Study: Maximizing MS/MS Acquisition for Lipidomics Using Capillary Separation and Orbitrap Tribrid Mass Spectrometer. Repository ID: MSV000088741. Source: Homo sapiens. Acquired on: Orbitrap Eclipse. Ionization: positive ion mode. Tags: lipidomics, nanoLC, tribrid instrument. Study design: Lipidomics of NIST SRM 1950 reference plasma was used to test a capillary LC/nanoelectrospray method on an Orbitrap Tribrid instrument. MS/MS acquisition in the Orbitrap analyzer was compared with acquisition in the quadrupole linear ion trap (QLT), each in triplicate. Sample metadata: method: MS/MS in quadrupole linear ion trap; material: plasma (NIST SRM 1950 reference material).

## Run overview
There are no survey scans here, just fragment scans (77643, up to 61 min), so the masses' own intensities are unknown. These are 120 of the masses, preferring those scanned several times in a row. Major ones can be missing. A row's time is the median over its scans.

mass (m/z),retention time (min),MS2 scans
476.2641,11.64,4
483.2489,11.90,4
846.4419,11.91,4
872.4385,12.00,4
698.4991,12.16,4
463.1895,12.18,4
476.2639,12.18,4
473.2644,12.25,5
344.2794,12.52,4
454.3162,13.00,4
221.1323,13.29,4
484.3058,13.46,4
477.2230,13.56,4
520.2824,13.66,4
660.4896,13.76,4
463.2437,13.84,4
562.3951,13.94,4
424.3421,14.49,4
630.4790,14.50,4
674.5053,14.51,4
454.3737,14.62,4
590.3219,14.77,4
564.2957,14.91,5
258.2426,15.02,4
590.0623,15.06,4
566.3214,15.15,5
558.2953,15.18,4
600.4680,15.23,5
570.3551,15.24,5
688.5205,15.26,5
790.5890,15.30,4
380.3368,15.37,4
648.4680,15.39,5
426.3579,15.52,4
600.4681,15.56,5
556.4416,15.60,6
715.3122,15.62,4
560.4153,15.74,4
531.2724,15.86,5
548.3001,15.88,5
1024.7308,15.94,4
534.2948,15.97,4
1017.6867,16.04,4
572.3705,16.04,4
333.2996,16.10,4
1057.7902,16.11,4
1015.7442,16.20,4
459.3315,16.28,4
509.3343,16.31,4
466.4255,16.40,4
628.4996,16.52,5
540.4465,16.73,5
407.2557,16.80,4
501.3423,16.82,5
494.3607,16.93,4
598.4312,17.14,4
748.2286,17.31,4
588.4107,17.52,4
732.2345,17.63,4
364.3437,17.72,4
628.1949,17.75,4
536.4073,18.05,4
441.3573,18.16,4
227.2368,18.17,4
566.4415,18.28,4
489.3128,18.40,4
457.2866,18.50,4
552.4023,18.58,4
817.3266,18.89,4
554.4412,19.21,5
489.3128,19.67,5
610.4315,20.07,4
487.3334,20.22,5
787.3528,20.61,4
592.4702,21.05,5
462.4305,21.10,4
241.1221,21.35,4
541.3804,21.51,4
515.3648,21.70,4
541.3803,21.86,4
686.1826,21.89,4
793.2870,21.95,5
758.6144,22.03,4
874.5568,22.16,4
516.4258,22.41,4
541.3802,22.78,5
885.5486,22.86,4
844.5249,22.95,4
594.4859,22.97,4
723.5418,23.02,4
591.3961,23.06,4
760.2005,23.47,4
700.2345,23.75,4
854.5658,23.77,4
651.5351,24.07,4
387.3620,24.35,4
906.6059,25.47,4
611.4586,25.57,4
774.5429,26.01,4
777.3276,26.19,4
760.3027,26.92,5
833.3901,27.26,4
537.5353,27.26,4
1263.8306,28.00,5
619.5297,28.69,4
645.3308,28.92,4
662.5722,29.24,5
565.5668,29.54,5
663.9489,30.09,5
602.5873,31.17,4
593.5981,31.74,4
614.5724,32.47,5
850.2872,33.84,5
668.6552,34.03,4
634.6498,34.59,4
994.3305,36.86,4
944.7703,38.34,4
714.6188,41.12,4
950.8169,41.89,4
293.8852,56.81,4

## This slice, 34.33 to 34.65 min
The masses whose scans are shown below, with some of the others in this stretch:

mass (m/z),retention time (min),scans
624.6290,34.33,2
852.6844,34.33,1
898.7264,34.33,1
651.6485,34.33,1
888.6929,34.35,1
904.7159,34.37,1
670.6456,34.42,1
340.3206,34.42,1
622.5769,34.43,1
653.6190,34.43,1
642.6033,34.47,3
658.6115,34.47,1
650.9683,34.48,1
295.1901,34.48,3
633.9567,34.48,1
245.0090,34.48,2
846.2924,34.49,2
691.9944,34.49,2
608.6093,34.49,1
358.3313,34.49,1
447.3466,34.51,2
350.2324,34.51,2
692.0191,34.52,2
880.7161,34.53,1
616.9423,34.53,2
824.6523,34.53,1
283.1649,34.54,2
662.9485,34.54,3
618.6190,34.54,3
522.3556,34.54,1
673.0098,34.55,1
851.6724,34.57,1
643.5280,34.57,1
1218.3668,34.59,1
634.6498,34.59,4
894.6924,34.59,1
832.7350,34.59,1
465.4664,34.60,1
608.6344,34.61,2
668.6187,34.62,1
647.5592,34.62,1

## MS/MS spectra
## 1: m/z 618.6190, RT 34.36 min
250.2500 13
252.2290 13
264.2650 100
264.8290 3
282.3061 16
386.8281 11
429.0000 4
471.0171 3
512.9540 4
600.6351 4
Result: Ion formula probably C41H80NO2+. Some main peaks are unassigned, so the spectrum may be mixed.

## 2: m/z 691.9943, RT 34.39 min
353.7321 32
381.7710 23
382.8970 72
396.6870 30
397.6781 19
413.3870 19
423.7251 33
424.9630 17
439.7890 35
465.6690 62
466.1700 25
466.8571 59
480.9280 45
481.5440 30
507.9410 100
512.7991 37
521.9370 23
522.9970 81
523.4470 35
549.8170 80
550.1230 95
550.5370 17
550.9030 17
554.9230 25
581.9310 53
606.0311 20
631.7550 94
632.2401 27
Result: Reads as inorganic or metal-containing ion.

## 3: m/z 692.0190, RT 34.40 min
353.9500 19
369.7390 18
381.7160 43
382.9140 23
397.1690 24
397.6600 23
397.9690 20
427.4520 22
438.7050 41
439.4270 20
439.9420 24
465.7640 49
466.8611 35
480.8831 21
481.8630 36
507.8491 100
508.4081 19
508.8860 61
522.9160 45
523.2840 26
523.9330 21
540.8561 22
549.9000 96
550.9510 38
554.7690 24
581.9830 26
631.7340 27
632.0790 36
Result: Reads as inorganic or metal-containing ion.

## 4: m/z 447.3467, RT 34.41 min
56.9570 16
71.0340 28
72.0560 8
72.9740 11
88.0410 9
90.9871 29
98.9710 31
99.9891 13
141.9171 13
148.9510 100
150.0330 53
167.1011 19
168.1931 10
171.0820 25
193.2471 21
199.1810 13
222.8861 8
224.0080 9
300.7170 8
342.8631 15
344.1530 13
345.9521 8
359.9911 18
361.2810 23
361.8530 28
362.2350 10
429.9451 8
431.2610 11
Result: Ion formula probably C28H47O4+. Some main peaks are unassigned, so the spectrum may be mixed.

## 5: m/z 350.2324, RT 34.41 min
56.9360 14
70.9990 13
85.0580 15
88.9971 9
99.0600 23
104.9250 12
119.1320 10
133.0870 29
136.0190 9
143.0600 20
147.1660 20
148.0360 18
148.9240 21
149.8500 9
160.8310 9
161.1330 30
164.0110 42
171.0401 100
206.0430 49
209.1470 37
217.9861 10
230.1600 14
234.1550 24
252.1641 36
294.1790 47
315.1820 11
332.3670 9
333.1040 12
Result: Ion formula probably C20H32NO4+. Some main peaks are unassigned, so the spectrum may be mixed.

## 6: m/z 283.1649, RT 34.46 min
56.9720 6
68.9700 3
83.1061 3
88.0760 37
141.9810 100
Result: Ion formula probably C14H23N2O4+. A better scan would help confirm this. Some main peaks are unassigned, so the spectrum may be mixed.

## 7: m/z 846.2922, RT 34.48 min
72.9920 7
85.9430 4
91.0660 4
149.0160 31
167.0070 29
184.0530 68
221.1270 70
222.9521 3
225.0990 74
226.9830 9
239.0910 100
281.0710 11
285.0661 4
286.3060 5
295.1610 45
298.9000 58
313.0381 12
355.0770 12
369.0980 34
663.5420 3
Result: Reads as siloxane background ion. A better scan would help confirm this.

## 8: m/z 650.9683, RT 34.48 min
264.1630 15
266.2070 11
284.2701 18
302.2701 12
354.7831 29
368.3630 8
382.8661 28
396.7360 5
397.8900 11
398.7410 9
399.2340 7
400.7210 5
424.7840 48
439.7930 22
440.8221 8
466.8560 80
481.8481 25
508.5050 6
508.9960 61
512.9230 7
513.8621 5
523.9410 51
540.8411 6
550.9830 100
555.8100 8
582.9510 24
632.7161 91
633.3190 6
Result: Reads as inorganic or metal-containing ion.

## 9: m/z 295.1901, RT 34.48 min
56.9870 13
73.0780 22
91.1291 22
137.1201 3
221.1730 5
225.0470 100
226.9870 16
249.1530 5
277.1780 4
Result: Reads as siloxane background ion. A better scan would help confirm this.

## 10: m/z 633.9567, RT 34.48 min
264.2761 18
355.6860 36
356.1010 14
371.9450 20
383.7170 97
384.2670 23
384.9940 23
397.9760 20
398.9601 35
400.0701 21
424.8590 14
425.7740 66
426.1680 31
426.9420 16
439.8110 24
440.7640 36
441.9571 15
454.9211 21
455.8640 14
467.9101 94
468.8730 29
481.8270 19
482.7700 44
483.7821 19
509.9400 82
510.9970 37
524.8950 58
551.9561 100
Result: Reads as inorganic or metal-containing ion.

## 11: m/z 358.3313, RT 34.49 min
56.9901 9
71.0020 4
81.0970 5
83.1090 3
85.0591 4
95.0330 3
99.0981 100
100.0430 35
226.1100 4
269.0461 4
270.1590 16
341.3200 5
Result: Ion formula probably C21H44NO3+. Some main peaks are unassigned, so the spectrum may be mixed.

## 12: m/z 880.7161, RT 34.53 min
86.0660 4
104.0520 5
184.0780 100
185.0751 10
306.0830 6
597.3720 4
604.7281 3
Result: Ion formula probably C52H99NO7P+. Some main peaks are unassigned, so the spectrum may be mixed.

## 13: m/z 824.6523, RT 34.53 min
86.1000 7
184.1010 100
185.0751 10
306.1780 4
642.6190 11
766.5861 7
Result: A weak lead: PC 40:2, C48H92NO8P, [M+H-H2O]+.

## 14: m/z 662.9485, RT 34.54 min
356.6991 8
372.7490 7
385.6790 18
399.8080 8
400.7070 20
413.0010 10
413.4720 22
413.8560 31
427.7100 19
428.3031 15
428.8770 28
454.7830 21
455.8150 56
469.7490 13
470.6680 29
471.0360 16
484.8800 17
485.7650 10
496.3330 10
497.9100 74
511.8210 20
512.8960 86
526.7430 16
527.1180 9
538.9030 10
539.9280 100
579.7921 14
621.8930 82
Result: Reads as inorganic or metal-containing ion.

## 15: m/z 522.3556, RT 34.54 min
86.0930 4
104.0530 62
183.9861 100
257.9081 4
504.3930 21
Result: Composition C26H53NO7P+; not identified further. A better scan would help confirm this.

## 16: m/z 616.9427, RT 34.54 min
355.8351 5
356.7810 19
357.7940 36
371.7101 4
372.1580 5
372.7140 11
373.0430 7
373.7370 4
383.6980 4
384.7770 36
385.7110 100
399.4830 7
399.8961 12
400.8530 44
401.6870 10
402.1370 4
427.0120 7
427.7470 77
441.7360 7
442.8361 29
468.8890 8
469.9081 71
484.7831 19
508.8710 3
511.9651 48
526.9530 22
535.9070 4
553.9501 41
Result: Reads as inorganic or metal-containing ion.

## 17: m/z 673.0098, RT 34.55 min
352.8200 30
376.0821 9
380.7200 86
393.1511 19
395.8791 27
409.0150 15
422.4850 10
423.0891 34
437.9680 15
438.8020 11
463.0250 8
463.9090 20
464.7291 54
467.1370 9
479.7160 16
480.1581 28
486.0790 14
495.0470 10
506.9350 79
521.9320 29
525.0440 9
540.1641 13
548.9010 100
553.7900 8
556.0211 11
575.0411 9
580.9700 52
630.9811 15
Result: Reads as inorganic or metal-containing ion.

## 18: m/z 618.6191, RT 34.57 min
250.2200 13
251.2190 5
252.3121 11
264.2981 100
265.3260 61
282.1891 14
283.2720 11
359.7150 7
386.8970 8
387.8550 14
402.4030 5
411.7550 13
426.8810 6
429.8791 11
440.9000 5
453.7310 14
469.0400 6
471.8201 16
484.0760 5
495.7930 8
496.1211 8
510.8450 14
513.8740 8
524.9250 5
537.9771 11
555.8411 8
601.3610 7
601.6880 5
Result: Composition C41H80NO2+; not identified further. A better scan would help confirm this. Some main peaks are unassigned, so the spectrum may be mixed.

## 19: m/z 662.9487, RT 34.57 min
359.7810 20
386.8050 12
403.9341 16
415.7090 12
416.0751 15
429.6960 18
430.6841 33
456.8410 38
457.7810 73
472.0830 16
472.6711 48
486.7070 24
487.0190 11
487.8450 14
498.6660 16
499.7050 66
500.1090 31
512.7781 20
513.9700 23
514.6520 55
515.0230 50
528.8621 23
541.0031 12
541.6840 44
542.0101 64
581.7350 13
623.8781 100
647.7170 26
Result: Reads as inorganic or metal-containing ion.

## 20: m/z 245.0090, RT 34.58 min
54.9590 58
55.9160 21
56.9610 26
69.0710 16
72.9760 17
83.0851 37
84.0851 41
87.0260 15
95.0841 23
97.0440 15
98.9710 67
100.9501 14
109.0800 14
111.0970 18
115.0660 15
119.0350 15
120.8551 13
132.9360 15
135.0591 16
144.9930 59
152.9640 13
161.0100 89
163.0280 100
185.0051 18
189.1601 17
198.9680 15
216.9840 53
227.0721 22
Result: Formula: undetermined. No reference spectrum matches.

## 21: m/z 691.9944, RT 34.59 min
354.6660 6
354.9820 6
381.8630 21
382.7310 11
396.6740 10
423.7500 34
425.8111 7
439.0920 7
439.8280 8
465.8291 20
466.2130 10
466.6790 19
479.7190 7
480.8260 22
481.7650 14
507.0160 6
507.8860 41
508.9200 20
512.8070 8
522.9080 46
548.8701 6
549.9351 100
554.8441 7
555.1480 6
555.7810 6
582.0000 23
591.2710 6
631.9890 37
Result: Reads as inorganic or metal-containing ion.

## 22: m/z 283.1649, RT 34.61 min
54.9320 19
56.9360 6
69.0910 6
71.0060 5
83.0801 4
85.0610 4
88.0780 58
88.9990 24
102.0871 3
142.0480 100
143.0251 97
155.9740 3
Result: Ion formula probably C14H23N2O4+. A better scan would help confirm this. Some main peaks are unassigned, so the spectrum may be mixed.

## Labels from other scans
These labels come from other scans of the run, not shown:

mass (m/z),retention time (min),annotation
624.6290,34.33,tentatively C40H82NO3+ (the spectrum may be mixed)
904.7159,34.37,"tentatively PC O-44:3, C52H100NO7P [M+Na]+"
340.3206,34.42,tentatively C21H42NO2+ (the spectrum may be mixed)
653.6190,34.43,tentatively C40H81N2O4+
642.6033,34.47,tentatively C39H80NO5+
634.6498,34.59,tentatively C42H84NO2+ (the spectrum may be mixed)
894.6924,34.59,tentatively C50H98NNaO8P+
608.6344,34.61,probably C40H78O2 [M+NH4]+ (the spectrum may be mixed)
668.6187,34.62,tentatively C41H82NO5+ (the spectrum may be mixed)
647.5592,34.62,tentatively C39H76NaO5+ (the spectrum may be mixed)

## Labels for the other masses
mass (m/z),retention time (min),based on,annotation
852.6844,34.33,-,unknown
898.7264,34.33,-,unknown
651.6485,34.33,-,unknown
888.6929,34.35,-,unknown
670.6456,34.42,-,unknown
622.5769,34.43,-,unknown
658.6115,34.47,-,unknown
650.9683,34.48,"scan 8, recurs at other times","probably an inorganic or metal-containing ion (perhaps background, or a peak's tail)"
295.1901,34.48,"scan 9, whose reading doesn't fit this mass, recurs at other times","unknown (perhaps background, or a peak's tail)"
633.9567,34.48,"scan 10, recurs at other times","probably an inorganic or metal-containing ion (perhaps background, or a peak's tail)"
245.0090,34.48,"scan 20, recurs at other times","unknown (perhaps background, or a peak's tail)"
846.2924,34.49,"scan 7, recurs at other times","probably a siloxane background ion (perhaps background, or a peak's tail)"
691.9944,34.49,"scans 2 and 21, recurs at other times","probably an inorganic or metal-containing ion (perhaps background, or a peak's tail)"
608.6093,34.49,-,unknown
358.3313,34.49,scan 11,tentatively C21H44NO3+ (the spectrum may be mixed)
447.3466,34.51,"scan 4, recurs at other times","tentatively C28H47O4+ (the spectrum may be mixed) (perhaps background, or a peak's tail)"
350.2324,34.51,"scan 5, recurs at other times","tentatively C20H32NO4+ (the spectrum may be mixed) (perhaps background, or a peak's tail)"
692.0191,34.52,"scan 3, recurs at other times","probably an inorganic or metal-containing ion (perhaps background, or a peak's tail)"
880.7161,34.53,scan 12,tentatively C52H99NO7P+ (the spectrum may be mixed)
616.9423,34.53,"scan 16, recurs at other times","probably an inorganic or metal-containing ion (perhaps background, or a peak's tail)"
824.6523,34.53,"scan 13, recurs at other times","tentatively PC 40:2, C48H92NO8P [M+H-H2O]+ (perhaps background, or a peak's tail)"
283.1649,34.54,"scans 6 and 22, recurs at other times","tentatively C14H23N2O4+ (the spectrum may be mixed) (perhaps background, or a peak's tail)"
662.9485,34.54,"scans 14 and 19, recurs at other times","probably an inorganic or metal-containing ion (perhaps background, or a peak's tail)"
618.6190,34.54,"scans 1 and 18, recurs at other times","tentatively C41H80NO2+ (the spectrum may be mixed) (perhaps background, or a peak's tail)"
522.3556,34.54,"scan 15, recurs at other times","probably C26H53NO7P+ (perhaps background, or a peak's tail)"
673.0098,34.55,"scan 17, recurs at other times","probably an inorganic or metal-containing ion (perhaps background, or a peak's tail)"
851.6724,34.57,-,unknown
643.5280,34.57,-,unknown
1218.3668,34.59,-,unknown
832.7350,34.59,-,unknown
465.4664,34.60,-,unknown